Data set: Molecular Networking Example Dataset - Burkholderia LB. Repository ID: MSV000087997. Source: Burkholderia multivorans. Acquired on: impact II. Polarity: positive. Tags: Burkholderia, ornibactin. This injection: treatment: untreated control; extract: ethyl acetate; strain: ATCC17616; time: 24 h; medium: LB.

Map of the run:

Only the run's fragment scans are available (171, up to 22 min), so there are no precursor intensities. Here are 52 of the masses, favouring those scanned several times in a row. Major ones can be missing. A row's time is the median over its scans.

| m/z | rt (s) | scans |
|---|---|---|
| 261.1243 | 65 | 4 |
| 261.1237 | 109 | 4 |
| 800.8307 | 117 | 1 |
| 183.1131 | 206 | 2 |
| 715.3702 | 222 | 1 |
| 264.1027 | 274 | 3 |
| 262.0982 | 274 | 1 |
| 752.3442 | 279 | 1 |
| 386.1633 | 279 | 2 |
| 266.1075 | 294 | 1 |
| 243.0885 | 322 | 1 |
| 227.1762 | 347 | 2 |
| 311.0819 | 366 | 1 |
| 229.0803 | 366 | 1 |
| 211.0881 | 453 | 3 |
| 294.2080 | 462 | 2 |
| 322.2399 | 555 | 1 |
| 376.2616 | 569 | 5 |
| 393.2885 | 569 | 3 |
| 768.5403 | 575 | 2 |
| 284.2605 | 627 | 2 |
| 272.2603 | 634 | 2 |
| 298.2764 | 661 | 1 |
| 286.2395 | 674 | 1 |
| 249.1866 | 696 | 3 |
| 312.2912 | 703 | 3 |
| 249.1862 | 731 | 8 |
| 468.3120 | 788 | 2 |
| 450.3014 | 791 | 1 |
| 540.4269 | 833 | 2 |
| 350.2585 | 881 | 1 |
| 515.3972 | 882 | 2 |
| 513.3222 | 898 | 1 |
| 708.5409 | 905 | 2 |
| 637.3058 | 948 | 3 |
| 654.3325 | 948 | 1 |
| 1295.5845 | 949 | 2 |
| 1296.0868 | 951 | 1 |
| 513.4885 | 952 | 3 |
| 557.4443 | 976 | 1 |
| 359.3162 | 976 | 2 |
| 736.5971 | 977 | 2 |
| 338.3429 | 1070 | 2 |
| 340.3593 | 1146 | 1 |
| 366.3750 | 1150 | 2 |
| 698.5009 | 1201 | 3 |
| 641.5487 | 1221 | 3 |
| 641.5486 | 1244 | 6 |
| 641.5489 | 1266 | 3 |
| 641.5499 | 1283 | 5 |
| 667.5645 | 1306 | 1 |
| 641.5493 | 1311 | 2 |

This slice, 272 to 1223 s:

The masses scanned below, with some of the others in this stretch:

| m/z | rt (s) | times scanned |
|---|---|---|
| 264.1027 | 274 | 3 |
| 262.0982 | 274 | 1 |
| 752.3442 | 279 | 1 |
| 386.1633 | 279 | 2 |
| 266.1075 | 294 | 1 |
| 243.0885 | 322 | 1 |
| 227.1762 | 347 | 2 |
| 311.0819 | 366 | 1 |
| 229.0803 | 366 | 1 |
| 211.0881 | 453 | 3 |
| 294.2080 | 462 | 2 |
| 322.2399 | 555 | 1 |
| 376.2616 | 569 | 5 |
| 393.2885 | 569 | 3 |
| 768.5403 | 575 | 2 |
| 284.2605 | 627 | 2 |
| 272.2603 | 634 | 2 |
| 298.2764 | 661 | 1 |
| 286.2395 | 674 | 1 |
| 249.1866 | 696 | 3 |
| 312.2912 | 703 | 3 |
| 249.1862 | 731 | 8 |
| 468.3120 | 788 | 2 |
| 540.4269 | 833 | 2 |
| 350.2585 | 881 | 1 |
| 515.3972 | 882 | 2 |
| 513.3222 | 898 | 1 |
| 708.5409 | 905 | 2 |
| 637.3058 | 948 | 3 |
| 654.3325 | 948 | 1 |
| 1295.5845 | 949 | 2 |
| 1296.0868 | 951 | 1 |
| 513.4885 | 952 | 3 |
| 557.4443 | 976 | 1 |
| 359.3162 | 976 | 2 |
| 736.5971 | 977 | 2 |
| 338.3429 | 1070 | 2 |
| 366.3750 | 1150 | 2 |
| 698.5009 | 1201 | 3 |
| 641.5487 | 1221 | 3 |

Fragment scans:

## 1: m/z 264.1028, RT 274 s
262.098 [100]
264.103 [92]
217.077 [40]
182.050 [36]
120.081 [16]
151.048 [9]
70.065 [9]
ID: Ion formula probably C16H12N3O+. What was isolated is the M+2 isotope of that ion.

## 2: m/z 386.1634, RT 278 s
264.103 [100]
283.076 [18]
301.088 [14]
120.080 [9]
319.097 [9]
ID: Tentative formulas, best first: C21H25ClN3O2+ 0.32; C18H28NO6S+ 0.12.

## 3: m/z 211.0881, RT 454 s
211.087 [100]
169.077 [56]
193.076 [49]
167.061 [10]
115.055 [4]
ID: [M+H]+ of C13H10N2O; best candidate, uncertain: 1-acetyl beta carboline, CC(=O)c1nccc2c1[nH]c1ccccc12.
Peak assignments:
- m/z 115.055 C9H7+ (C4H4N2O lost)
- m/z 167.061 C11H7N2+ (C2H4O lost)
- m/z 169.077 C11H9N2+ (C2H2O lost)
- m/z 193.076 C13H9N2+ (H2O lost)
- m/z 211.087 precursor
Ranked candidates for C13H10N2O [M+H]+:
- 1-acetyl beta carboline, CC(=O)c1nccc2c1[nH]c1ccccc12: 0.57
- 1-(9H-pyrido[3,4-b]indol-3-yl)ethanone, CC(=O)c1cc2c(cn1)[nH]c1ccccc12: 0.04
- other: 0.39

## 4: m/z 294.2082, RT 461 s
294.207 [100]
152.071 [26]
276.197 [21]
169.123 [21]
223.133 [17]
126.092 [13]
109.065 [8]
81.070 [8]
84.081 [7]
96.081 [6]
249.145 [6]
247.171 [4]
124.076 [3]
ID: C17H28NO3+; most likely C17H27NO3 as [M+H]+. No structure assigned.
Peak assignments:
- m/z 81.070 C6H9+
- m/z 84.081 C5H10N+
- m/z 96.081 C6H10N+
- m/z 109.065 C7H9O+
- m/z 124.076 C7H10NO+
- m/z 126.092 C7H12NO+
- m/z 152.071 C8H10NO2+
- m/z 169.123 C10H17O2+
- m/z 223.133 C13H19O3+ (C4H9N lost)
- m/z 247.171 C16H23O2+ (CH5NO lost)
- m/z 276.197 C17H26NO2+ (H2O lost)
- m/z 294.207 precursor

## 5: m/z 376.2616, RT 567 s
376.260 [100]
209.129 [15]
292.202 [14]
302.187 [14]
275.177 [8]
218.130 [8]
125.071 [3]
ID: [M+H]+ of C21H33N3O3; best candidate, uncertain: CC(C)(C)C(=O)Nc1cc(NC(=O)C(C)(C)C)cc(NC(=O)C(C)(C)C)c1. Class: Benzene and substituted derivatives.
Peak assignments:
- m/z 125.071 C6H9N2O+
- m/z 209.129 C11H17N2O2+
- m/z 275.177 C16H23N2O2+
- m/z 302.187 C17H24N3O2+ (C4H10O lost)
- m/z 376.260 precursor
Ranked candidates for C21H33N3O3 [M+H]+:
- CC(C)(C)C(=O)Nc1cc(NC(=O)C(C)(C)C)cc(NC(=O)C(C)(C)C)c1: 0.68
- other: 0.32

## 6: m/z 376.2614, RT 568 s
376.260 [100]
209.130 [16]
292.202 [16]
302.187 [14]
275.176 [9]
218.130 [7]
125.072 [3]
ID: [M+H]+ of C21H33N3O3; best candidate, uncertain: CC(C)(C)C(=O)Nc1cc(NC(=O)C(C)(C)C)cc(NC(=O)C(C)(C)C)c1. Class: Benzene and substituted derivatives.
Peak assignments:
- m/z 125.072 C6H9N2O+
- m/z 209.130 C11H17N2O2+
- m/z 275.176 C16H23N2O2+
- m/z 302.187 C17H24N3O2+ (C4H10O lost)
- m/z 376.260 precursor
Ranked candidates for C21H33N3O3 [M+H]+:
- CC(C)(C)C(=O)Nc1cc(NC(=O)C(C)(C)C)cc(NC(=O)C(C)(C)C)c1: 0.68
- other: 0.32

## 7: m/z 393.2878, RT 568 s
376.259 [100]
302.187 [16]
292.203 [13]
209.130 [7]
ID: Comes out with scan 5, and the two masses fit one molecule, C21H33N3O3, as [M+H]+ there and [M+NH4]+ here. [M+NH4]+ of C21H33N3O3; best candidate, uncertain: CC(C)(C)C(=O)Nc1cc(NC(=O)C(C)(C)C)cc(NC(=O)C(C)(C)C)c1. Class: Benzene and substituted derivatives.
Peak assignments:
- m/z 292.203 C16H26N3O2+
- m/z 376.259 C21H34N3O3+ (NH3 lost)
Ranked candidates for C21H33N3O3 [M+NH4]+:
- CC(C)(C)C(=O)Nc1cc(NC(=O)C(C)(C)C)cc(NC(=O)C(C)(C)C)c1: 0.65
- N-[3,5-bis(2-methylbutanoylamino)phenyl]-2-methylbutanamide, CCC(C)C(=O)Nc1cc(NC(=O)C(C)CC)cc(NC(=O)C(C)CC)c1: 0.05
- other: 0.30

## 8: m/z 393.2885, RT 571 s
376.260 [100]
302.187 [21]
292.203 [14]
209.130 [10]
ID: Appears at about the same time as scan 5, and the two masses fit one molecule, C21H33N3O3, as [M+H]+ there and [M+NH4]+ here. [M+NH4]+ of C21H33N3O3; best candidate, uncertain: CC(C)(C)C(=O)Nc1cc(NC(=O)C(C)(C)C)cc(NC(=O)C(C)(C)C)c1. Class: Benzene and substituted derivatives.
Peak assignments:
- m/z 209.130 C11H17N2O2+
- m/z 292.203 C16H26N3O2+
- m/z 376.260 C21H34N3O3+ (NH3 lost)
Ranked candidates for C21H33N3O3 [M+NH4]+:
- CC(C)(C)C(=O)Nc1cc(NC(=O)C(C)(C)C)cc(NC(=O)C(C)(C)C)c1: 0.65
- N-[3,5-bis(2-methylbutanoylamino)phenyl]-2-methylbutanamide, CCC(C)C(=O)Nc1cc(NC(=O)C(C)CC)cc(NC(=O)C(C)CC)c1: 0.05
- other: 0.30

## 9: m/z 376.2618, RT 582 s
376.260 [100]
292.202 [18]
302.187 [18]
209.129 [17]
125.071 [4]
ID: Likely CC(C)(C)C(=O)Nc1cc(NC(=O)C(C)(C)C)cc(NC(=O)C(C)(C)C)c1 (C21H33N3O3, [M+H]+). Class: Benzene and substituted derivatives.
Peak assignments:
- m/z 125.071 C6H9N2O+
- m/z 209.129 C11H17N2O2+
- m/z 292.202 C16H26N3O2+ (*Nc1cc(NC(=O)C(C)(C)C)cc(NC(=O)C(C)(C)C)c1)
- m/z 302.187 C17H24N3O2+ (C4H10O lost)
- m/z 376.260 precursor
Ranked candidates for C21H33N3O3 [M+H]+:
- CC(C)(C)C(=O)Nc1cc(NC(=O)C(C)(C)C)cc(NC(=O)C(C)(C)C)c1: 0.72
- other: 0.28

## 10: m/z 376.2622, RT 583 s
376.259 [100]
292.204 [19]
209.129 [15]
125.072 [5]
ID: Composition C21H34N3O3+; not identified further.
Peak assignments:
- m/z 125.072 C6H9N2O+
- m/z 209.129 C11H17N2O2+
- m/z 376.259 precursor

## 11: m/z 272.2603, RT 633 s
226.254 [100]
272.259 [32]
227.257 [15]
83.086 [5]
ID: [M+H]+ of C16H33NO2; a weak lead is 2-aminohexadecanoic acid, CCCCCCCCCCCCCCC(N)C(=O)O or something close to it. Class: Carboxylic acids and derivatives.
Peak assignments:
- m/z 83.086 C6H11+
- m/z 226.254 C15H32N+ (CH2O2 lost)
- m/z 272.259 precursor

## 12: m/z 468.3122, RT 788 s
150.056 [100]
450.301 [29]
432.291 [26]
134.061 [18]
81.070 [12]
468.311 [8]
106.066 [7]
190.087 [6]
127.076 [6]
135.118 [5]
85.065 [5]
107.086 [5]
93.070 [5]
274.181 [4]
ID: C29H42NO4+; most likely C29H41NO4 as [M+H]+. No structure assigned. Class: Prenol lipids.
Peak assignments:
- m/z 81.070 C6H9+
- m/z 85.065 C5H9O+
- m/z 93.070 C7H9+
- m/z 106.066 C7H8N+
- m/z 107.086 C8H11+
- m/z 127.076 C7H11O2+
- m/z 134.061 C8H8NO+
- m/z 135.118 C10H15+
- m/z 150.056 C8H8NO2+
- m/z 190.087 C11H12NO2+
- m/z 274.181 C17H24NO2+
- m/z 432.291 C29H38NO2+ (2 H2O lost)
- m/z 450.301 C29H40NO3+ (H2O lost)
- m/z 468.311 precursor
Ranked candidates for C29H41NO4 [M+H]+:
- Xanthomonic acid, CC(=CCCC(C)=CCc1cc(C(=O)O)ccc1N)CCC=C(C)CCC=C(C)CCC(=O)O: 0.48
- other: 0.52

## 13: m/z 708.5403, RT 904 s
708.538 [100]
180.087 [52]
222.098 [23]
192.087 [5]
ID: [M+H]+ of C41H73NO8; best candidate, uncertain: Bacteriohopanetetrol carbapseudopentose ether, CC(CCC(O)C(O)C(O)COC1C(N)C(O)C(O)C1(O)CO)C1CCC2(C)C1CCC1(C)C2CCC2C3(C)CCCC(C)(C)C3CCC21C. Class: Prenol lipids.
Peak assignments:
- m/z 180.087 C6H14NO5+
- m/z 192.087 C7H14NO5+
- m/z 222.098 C8H16NO6+
- m/z 708.538 precursor
Ranked candidates for C41H73NO8 [M+H]+:
- Bacteriohopanetetrol carbapseudopentose ether, CC(CCC(O)C(O)C(O)COC1C(N)C(O)C(O)C1(O)CO)C1CCC2(C)C1CCC1(C)C2CCC2C3(C)CCCC(C)(C)C3CCC21C: 0.52
- other: 0.48

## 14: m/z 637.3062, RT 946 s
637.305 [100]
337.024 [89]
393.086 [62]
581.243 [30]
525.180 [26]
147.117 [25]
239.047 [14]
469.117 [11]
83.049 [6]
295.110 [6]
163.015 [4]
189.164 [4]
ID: Ion formula probably C33H51O8P2+.
Peak assignments:
- m/z 83.049 C5H7O+
- m/z 147.117 C11H15+
- m/z 163.015 C5H8O4P+
- m/z 189.164 C14H21+
- m/z 393.086 C15H23O8P2+
- m/z 469.117 C21H27O8P2+
- m/z 525.180 C25H35O8P2+
- m/z 581.243 C29H43O8P2+ (C4H8 lost)
- m/z 637.305 precursor

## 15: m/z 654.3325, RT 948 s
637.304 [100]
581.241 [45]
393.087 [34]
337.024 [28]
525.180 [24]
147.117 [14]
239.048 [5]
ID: [M+NH4]+ of C33H50O8P2; best candidate, uncertain: CC(C)(C)c1ccc(OP2(=O)OCC3(CO2)COP(=O)(Oc2ccc(C(C)(C)C)cc2C(C)(C)C)OC3)c(C(C)(C)C)c1. Class: Organic phosphoric acids and derivatives.
Peak assignments:
- m/z 147.117 C11H15+
- m/z 393.087 C15H23O8P2+
- m/z 525.180 C25H35O8P2+
- m/z 581.241 C29H43O8P2+ (C4H11N lost)
- m/z 637.304 C33H51O8P2+ (NH3 lost)
Ranked candidates for C33H50O8P2 [M+NH4]+:
- CC(C)(C)c1ccc(OP2(=O)OCC3(CO2)COP(=O)(Oc2ccc(C(C)(C)C)cc2C(C)(C)C)OC3)c(C(C)(C)C)c1: 0.66
- other: 0.34

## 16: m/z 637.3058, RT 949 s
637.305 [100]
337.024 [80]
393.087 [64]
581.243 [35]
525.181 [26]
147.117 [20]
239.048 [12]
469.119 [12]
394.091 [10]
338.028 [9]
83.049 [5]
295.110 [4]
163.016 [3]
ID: Elutes with scan 15, and the two masses fit one molecule, C33H50O8P2, as [M+NH4]+ there and [M+H]+ here. That would make the ion C33H51O8P2+.
Peak assignments:
- m/z 83.049 C5H7O+
- m/z 147.117 C11H15+
- m/z 393.087 C15H23O8P2+
- m/z 469.119 C21H27O8P2+
- m/z 525.181 C25H35O8P2+
- m/z 581.243 C29H43O8P2+ (C4H8 lost)
- m/z 637.305 precursor

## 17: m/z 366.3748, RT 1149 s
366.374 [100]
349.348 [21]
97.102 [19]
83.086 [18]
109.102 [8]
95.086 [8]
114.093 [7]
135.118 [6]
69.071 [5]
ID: C24H48NO+; most likely C24H47NO as [M+H]+. No structure assigned.
Peak assignments:
- m/z 69.071 C5H9+
- m/z 83.086 C6H11+
- m/z 95.086 C7H11+
- m/z 97.102 C7H13+
- m/z 109.102 C8H13+
- m/z 114.093 C6H12NO+
- m/z 135.118 C10H15+
- m/z 349.348 C24H45O+ (NH3 lost)
- m/z 366.374 precursor

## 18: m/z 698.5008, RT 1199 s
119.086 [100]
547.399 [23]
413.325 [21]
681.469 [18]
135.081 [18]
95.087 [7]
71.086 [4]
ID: Ion formula probably C42H68NO7+.
Peak assignments:
- m/z 71.086 C5H11+
- m/z 95.087 C7H11+
- m/z 119.086 C9H11+
- m/z 135.081 C9H11O+
- m/z 413.325 C24H45O5+
- m/z 547.399 C33H55O6+
- m/z 681.469 C42H65O7+ (NH3 lost)
Ranked candidates for C42H64O7 [M+NH4]+:
- CCCCCCCCCCCCCCCCCC(=O)OCC(O)C1OC(c2ccc(C)c(C)c2)OC2COC(c3ccc(C)c(C)c3)OC21: 0.33
- other: 0.67

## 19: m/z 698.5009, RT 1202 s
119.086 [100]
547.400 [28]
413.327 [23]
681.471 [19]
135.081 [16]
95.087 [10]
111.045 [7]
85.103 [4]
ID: Ion formula probably C42H68NO7+.
Peak assignments:
- m/z 85.103 C6H13+
- m/z 95.087 C7H11+
- m/z 111.045 C6H7O2+
- m/z 119.086 C9H11+
- m/z 135.081 C9H11O+
- m/z 413.327 C24H45O5+
- m/z 547.400 C33H55O6+
- m/z 681.471 C42H65O7+ (NH3 lost)
Ranked candidates for C42H64O7 [M+NH4]+:
- CCCCCCCCCCCCCCCCCC(=O)OCC(O)C1OC(c2ccc(C)c(C)c2)OC2COC(c3ccc(C)c(C)c3)OC21: 0.33
- other: 0.67

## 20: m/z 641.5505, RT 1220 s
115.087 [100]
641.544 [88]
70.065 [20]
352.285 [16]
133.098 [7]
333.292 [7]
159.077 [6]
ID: C37H73N2O6+; most likely C37H72N2O6 as [M+H]+. No structure assigned. Class: Carboxylic acids and derivatives.
Peak assignments:
- m/z 70.065 C4H8N+
- m/z 115.087 C5H11N2O+
- m/z 133.098 C5H13N2O2+
- m/z 159.077 C6H11N2O3+
- m/z 333.292 C21H37N2O+
- m/z 352.285 C21H38NO3+
- m/z 641.544 precursor

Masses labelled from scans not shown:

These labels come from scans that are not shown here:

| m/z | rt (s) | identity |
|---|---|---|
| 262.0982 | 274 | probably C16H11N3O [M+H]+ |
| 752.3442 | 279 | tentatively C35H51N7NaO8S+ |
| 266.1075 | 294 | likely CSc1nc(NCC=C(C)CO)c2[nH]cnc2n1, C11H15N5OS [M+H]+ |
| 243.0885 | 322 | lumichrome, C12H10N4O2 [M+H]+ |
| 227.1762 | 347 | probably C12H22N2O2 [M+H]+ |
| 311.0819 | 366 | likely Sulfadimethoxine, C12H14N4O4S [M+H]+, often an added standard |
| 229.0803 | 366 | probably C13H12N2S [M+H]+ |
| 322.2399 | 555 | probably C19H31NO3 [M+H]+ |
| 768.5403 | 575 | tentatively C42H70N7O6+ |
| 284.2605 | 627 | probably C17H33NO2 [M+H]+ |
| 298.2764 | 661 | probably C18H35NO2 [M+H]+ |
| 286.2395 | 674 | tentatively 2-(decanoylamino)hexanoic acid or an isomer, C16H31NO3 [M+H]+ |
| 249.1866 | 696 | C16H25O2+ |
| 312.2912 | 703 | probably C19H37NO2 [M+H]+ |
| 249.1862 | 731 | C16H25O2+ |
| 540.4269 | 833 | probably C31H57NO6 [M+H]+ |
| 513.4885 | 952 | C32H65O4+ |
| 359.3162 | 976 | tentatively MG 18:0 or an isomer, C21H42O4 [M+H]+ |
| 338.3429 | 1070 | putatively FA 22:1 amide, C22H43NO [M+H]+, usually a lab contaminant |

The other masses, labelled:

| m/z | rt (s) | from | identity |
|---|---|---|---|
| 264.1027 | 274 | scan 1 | perhaps an isotope peak of C16H12N3O+ |
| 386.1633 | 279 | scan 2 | no label |
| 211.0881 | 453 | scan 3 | tentatively 1-acetyl beta carboline, C13H10N2O [M+H]+ |
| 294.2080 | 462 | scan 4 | probably C17H27NO3 [M+H]+ |
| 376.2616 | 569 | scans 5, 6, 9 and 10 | likely CC(C)(C)C(=O)Nc1cc(NC(=O)C(C)(C)C)cc(NC(=O)C(C)(C)C)c1, C21H33N3O3 [M+H]+, usually a lab contaminant |
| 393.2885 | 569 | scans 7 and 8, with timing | probably [M+NH4]+ of the molecule that gives 376.2616 (C21H33N3O3), usually a lab contaminant |
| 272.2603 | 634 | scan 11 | tentatively 2-aminohexadecanoic acid or an isomer, C16H33NO2 [M+H]+ |
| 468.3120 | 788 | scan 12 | probably C29H41NO4 [M+H]+ |
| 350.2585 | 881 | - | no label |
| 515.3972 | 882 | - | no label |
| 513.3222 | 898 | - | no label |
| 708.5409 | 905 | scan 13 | tentatively Bacteriohopanetetrol carbapseudopentose ether, C41H73NO8 [M+H]+ |
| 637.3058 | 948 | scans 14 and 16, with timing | probably [M+H]+ of the molecule that gives 654.3325 (C33H50O8P2), usually a lab contaminant |
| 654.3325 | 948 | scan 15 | tentatively CC(C)(C)c1ccc(OP2(=O)OCC3(CO2)COP(=O)(Oc2ccc(C(C)(C)C)cc2C(C)(C)C)OC3)c(C(C)(C)C)c1, C33H50O8P2 [M+NH4]+, usually a lab contaminant |
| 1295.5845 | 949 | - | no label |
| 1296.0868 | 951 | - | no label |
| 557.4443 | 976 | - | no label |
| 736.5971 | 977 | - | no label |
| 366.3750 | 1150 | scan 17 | probably C24H47NO [M+H]+ |
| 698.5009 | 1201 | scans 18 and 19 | tentatively C42H68NO7+ |
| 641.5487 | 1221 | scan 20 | probably C37H72N2O6 [M+H]+ |

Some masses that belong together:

- At 569 s, 2 masses probably come from one molecule, likely CC(C)(C)C(=O)Nc1cc(NC(=O)C(C)(C)C)cc(NC(=O)C(C)(C)C)c1 (C21H33N3O3), usually a lab contaminant: 376.2616 [M+H]+ and 393.2885 [M+NH4]+.
- At 948 s, 2 masses probably come from one molecule, tentatively CC(C)(C)c1ccc(OP2(=O)OCC3(CO2)COP(=O)(Oc2ccc(C(C)(C)C)cc2C(C)(C)C)OC3)c(C(C)(C)C)c1 (C33H50O8P2), usually a lab contaminant: 654.3325 [M+NH4]+ and 637.3058 [M+H]+.